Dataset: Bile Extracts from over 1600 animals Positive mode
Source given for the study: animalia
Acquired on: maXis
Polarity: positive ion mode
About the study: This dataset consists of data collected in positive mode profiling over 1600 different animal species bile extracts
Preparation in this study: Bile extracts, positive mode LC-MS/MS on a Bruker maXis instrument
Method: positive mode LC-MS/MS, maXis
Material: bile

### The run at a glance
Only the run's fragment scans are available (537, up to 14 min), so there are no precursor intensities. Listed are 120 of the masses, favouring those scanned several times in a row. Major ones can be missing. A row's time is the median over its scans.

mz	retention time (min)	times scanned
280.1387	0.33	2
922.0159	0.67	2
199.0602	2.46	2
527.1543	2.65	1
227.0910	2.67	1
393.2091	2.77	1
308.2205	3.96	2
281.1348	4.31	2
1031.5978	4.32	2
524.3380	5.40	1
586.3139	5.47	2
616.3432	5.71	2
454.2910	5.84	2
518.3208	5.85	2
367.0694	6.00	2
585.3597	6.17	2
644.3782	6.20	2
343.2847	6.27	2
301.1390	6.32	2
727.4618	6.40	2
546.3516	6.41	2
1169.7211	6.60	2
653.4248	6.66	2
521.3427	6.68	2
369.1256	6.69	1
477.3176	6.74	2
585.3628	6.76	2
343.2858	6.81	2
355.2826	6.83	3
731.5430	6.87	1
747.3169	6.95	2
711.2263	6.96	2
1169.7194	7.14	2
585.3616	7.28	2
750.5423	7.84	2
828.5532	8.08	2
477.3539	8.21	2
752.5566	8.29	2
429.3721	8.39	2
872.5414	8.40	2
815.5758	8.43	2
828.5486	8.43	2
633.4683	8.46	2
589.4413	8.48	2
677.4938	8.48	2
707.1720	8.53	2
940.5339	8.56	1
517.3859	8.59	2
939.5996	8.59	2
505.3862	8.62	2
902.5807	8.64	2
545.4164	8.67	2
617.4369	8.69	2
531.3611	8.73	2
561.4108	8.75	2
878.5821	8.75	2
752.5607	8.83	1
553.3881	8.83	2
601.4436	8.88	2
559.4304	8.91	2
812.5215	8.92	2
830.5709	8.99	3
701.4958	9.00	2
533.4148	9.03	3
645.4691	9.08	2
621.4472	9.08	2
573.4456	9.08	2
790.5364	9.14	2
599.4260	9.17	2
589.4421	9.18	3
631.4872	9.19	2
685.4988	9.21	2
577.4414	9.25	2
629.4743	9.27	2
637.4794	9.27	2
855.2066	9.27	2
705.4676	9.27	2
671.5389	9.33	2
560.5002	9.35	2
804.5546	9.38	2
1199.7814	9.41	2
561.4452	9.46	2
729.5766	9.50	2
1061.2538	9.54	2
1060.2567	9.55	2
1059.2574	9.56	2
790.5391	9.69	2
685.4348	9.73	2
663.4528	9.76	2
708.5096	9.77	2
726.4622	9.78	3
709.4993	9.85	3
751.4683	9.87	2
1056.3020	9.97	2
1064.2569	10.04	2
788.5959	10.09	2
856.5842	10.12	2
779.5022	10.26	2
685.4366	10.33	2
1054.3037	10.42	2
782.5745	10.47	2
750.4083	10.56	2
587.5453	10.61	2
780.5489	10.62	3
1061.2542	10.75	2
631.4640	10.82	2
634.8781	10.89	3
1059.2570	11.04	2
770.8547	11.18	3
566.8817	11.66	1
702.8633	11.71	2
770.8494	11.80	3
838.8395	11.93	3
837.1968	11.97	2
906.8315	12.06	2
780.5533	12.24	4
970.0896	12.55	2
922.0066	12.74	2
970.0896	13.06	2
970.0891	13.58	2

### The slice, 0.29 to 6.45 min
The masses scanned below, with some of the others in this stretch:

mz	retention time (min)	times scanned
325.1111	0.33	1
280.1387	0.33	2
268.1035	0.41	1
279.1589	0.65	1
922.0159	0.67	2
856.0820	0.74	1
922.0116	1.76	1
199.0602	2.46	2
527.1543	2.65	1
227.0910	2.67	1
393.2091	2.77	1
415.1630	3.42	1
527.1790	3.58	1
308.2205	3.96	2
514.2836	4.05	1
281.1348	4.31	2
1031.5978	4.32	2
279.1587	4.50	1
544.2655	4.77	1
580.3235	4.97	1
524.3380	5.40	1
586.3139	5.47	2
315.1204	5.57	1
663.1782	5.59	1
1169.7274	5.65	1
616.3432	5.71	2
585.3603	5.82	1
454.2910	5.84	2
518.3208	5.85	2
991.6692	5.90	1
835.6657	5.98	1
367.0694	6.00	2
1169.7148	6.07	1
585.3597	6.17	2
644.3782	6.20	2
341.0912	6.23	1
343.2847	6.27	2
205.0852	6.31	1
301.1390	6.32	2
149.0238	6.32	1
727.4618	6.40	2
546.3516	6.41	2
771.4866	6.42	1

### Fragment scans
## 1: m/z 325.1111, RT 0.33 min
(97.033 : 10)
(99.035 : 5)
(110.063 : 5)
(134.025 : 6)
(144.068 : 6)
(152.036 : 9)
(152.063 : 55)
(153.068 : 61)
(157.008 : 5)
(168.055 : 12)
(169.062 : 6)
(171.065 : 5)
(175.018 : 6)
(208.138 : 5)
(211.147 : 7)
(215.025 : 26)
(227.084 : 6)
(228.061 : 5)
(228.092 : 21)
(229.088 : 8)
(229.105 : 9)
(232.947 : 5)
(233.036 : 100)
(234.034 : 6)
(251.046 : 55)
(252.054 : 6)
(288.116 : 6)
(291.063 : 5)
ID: Composition C12H21O10+; not identified further. This scan alone may not settle the call. Much of the strong signal is not assigned to this ion.

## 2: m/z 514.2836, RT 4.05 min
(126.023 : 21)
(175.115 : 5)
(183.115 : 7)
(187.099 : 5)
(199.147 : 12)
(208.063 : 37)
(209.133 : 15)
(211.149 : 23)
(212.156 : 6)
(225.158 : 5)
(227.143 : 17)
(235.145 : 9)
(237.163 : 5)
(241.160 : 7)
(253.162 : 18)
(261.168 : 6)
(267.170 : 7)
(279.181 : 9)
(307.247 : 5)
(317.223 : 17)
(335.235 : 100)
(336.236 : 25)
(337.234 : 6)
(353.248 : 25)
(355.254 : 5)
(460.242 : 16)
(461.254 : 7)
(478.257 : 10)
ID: Likely formula C26H43NO7S ([M+H]+, ion C26H44NO7S+). (p = 0.92). Likely class: Steroids and steroid derivatives.
Peaks: 126.023 C2H8NO3S+; 175.115 C9H19OS+; 183.115 C14H15+; 199.147 C15H19+; 208.063 C7H14NO4S+; 227.143 C16H19O+; 237.163 C18H21+; 279.181 C13H27O6+; 317.223 C24H29+; 335.235 C24H31O+; 337.234 C20H33O4+; 461.254 C23H41O7S+ (loss of C3H3N); 478.257 C26H40NO5S+ (loss of 2 H2O)
Ranked candidates for C26H43NO7S [M+H]+: 7-oxo-taurodeoxycholate, CC(CCC(=O)NCCS(=O)(=O)O)C1CCC2C3C(=O)CC4CC(O)CCC4(C)C3CC(O)C12C (49%); CC(CCC(=O)NCCS(=O)(=O)O)C1CCC23C4C(CC(O)C12C)C1(C)CCC(O)CC1CC43O (3%); none of these (48%)

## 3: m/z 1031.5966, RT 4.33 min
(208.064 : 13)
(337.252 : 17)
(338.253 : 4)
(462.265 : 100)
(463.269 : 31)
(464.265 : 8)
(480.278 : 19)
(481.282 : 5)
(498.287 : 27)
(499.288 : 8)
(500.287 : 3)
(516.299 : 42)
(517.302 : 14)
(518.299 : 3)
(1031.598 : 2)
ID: Composition C52H91N2O14S2+; not identified further. (p = 1.00). Likely class: Steroids and steroid derivatives.
Peaks: 208.064 C7H14NO4S+; 1031.598 precursor

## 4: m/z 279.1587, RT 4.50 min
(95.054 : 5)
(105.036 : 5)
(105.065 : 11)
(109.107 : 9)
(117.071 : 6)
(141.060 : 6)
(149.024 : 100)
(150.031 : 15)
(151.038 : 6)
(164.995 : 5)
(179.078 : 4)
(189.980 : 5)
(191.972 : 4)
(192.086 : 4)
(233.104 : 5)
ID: Likely formula C16H22O4 ([M+H]+, ion C16H23O4+). (p = 0.91). Likely class: Benzene and substituted derivatives.
Peaks: 117.071 C9H9+; 149.024 C8H5O3+
Ranked candidates for C16H22O4 [M+H]+: Dibutyl phthalate, CCCCOC(=O)c1ccccc1C(=O)OCCCC (10%); Diisobutyl phthalate, CC(C)COC(=O)c1ccccc1C(=O)OCC(C)C (6%); Octyl hydrogen phthalate, CCCCCCCCOC(=O)c1ccccc1C(=O)O (3%); none of these (81%)

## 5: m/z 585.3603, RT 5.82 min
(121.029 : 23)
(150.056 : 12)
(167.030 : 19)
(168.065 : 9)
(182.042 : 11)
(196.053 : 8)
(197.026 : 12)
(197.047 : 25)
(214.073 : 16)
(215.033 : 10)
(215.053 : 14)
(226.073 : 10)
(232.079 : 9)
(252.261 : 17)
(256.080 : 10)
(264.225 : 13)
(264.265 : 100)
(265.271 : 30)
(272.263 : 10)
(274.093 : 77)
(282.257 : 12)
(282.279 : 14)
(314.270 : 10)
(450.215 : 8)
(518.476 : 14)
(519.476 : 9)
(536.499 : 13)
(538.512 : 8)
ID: Ion formula probably C30H54N2O7P+. Another ion of the same compound would help confirm this.

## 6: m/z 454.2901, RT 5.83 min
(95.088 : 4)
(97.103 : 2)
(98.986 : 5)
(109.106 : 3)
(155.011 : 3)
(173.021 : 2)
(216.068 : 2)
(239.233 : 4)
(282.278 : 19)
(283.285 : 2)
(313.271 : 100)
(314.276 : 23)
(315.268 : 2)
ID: Level 3: LPE 16:0 | C21H44NO7P | [M+H]+.
Peaks: 282.278 C18H36NO+; 313.271 C19H37O3+

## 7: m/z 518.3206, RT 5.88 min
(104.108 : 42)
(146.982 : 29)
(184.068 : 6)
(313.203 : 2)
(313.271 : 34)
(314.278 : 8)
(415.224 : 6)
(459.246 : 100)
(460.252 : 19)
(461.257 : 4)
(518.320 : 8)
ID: Level 3: C24H50NO7P | [M+Na]+ | LPC 16:0 or isomer. Compound class: lysophosphatidylcholine.
Peaks: 104.108 C5H14NO+; 313.271 C19H37O3+; 459.246 C21H41NaO7P+ (loss of C3H9N); 518.320 precursor

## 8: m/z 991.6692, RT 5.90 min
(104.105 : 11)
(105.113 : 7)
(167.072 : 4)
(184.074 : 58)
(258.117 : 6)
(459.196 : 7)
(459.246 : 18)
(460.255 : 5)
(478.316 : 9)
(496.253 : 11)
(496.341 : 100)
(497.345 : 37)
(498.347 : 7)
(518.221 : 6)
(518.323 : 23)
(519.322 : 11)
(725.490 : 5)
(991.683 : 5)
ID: Appears at about the same time as scan 7, and together they fit one molecule, C24H50NO7P, as [M+Na]+ there and [2M+H]+ here. That would make the ion C48H101N2O14P2+.

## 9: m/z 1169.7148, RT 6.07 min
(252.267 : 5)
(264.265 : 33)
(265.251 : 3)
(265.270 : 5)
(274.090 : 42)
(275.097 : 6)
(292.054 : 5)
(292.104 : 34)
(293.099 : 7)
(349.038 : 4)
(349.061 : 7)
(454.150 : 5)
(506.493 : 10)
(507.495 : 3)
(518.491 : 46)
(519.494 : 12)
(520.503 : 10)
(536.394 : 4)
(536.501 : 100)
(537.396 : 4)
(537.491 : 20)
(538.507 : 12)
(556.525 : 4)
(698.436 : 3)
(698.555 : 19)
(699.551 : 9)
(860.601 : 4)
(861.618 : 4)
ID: Ion formula probably C57H105N2O22+. Much of the strong signal is not assigned to this ion.

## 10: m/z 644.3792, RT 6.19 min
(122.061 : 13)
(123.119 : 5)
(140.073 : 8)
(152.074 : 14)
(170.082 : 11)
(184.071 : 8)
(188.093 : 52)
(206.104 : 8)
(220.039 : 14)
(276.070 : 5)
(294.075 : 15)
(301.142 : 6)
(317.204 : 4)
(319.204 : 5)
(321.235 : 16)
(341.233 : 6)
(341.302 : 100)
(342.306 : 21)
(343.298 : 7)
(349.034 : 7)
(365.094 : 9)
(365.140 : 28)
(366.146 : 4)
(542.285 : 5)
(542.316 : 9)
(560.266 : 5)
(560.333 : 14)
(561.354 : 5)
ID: Likely formula C29H58NO12P ([M+H]+, ion C29H59NO12P+). (p = 0.89). Likely class: Glycerophospholipids.
Peaks: 122.061 C7H8NO+; 170.082 C8H12NO3+; 188.093 C8H14NO4+; 276.070 C10H14NO8+; 341.233 C19H33O5+; 341.302 C21H41O3+; 343.298 C24H39O+; 542.285 C27H45NO8P+; 560.333 C28H51NO8P+
Ranked candidates for C29H58NO12P [M+H]+: CCCCCCCCCCCCCCCCCC(=O)OCC(O)COP(=O)(O)OCCNCC1(O)OCC(O)C(O)C1O (32%); CCCCCCCCCCCCCCCCCC(=O)OC(CO)COP(=O)(O)OCCNCC1(O)OCC(O)C(O)C1O (17%); none of these (51%)

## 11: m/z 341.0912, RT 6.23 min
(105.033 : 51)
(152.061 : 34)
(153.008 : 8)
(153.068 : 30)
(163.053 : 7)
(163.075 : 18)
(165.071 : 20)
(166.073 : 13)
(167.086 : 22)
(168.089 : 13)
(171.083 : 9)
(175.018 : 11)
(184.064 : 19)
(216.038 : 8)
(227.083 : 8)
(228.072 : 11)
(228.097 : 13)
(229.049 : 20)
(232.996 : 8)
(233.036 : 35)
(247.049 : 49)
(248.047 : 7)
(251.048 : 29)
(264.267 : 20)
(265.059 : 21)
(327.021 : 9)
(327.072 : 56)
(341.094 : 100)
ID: Ion formula probably C19H18O4P+.

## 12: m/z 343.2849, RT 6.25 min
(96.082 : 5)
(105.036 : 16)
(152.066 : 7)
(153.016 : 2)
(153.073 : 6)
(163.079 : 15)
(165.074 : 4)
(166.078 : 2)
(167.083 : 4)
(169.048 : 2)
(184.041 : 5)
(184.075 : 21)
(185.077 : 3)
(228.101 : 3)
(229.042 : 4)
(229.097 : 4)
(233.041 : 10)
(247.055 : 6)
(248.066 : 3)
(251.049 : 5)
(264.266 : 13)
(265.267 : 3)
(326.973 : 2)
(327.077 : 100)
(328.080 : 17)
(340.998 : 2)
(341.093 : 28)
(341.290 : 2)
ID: Ion formula probably C20H39O4+. This scan alone may not settle the call. Much of the strong signal is not assigned to this ion.

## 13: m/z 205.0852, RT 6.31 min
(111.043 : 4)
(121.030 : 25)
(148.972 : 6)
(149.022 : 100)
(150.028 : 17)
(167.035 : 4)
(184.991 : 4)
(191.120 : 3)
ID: Composition C12H13O3+; not identified further. (p = 0.99).
Peaks: 121.030 C7H5O2+ (loss of C5H8O); 149.022 C8H5O3+ (loss of C4H8)
Ranked candidates for C12H14O4 [M+H-H2O]+: Monobutyl phthalate, CCCCOC(=O)c1ccccc1C(=O)O (41%); none of these (59%)

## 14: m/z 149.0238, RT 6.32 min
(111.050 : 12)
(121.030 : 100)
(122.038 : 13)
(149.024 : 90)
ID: Composition C8H5O3+; not identified further. This scan alone may not settle the call. (p = 0.96).
Peaks: 121.030 C7H5O2+ (loss of CO); 149.024 precursor

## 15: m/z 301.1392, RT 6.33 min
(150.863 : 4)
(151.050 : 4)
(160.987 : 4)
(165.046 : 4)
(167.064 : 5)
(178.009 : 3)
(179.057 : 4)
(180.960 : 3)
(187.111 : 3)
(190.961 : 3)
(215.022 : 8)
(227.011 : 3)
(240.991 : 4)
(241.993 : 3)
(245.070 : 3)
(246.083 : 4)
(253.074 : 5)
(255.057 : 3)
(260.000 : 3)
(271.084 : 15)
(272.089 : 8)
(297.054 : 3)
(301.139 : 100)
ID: Ion formula probably C16H22NaO4+. This scan alone may not settle the call.

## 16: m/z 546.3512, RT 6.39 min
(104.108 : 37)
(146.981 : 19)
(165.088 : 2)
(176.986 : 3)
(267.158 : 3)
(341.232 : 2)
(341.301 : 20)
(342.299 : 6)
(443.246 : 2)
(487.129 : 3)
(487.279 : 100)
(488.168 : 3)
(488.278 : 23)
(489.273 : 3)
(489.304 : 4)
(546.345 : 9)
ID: Tentatively the lipid LPC 18:0 (C26H54NO7P, [M+Na]+). (p = 0.52).
Peaks: 104.108 C5H14NO+; 146.981 C2H5NaO4P+; 341.301 C21H41O3+; 342.299 C20H40NO3+; 487.279 C23H45NaO7P+ (loss of C3H9N); 488.278 C22H44NNaO7P+ (loss of C4H10)

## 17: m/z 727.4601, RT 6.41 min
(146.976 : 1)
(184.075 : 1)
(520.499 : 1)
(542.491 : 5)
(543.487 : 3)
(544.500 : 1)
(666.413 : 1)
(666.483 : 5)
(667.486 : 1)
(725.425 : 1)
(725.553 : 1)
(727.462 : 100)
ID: Ion formula probably C37H68NaO12+. Another ion of the same compound would help confirm this.

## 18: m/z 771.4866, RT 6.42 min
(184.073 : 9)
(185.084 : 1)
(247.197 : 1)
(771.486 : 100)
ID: Tentatively the lipid PS 34:5 (C40H68NO10P, [M+NH4]+). (p = 0.53).
Peaks: 184.073 C5H15NO4P+; 771.486 precursor

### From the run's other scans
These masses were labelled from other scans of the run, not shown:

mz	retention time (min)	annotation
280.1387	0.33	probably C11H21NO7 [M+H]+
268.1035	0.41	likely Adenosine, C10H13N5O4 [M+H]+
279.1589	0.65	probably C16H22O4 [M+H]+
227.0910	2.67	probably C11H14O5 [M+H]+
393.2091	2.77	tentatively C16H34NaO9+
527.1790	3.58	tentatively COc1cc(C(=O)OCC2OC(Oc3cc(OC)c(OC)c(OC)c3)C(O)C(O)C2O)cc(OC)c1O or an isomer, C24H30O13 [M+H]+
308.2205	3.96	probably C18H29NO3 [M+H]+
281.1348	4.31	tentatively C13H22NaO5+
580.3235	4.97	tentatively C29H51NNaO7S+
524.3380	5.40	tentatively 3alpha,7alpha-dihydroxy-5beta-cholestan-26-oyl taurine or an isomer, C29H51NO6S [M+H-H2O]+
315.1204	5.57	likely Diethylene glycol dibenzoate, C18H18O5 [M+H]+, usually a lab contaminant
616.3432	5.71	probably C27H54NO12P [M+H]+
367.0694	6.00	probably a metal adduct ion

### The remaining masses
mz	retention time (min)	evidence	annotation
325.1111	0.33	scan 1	probably C12H21O10+ (the spectrum may be mixed)
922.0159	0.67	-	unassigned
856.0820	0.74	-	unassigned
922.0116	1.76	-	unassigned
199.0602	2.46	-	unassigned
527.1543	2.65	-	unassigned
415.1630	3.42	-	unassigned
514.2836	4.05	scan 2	probably C26H43NO7S [M+H]+
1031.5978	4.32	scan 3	C52H91N2O14S2+
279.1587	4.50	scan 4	probably C16H22O4 [M+H]+
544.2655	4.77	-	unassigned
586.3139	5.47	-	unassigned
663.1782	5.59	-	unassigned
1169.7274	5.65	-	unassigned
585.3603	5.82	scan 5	tentatively C30H54N2O7P+
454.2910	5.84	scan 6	LPE 16:0, C21H44NO7P [M+H]+
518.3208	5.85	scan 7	tentatively LPC 16:0 or an isomer, C24H50NO7P [M+Na]+
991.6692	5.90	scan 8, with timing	probably [2M+H]+ of the molecule that gives 518.3208 (tentatively LPC 16:0 or an isomer)
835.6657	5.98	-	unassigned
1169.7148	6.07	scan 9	tentatively C57H105N2O22+ (the spectrum may be mixed)
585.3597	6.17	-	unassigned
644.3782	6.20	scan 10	probably C29H58NO12P [M+H]+
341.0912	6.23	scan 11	tentatively C19H18O4P+
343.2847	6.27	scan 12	tentatively C20H39O4+ (the spectrum may be mixed)
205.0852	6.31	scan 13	C12H13O3+
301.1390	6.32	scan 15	tentatively C16H22NaO4+
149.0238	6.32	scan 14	probably C8H5O3+
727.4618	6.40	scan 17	tentatively C37H68NaO12+
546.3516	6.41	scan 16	tentatively LPC 18:0, C26H54NO7P [M+Na]+
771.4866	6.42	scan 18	tentatively PS 34:5, C40H68NO10P [M+NH4]+

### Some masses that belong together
- At 5.85 min, 2 masses probably come from one molecule, tentatively LPC 16:0 or an isomer (C24H50NO7P): 518.3208 [M+Na]+ and 991.6692 [2M+H]+.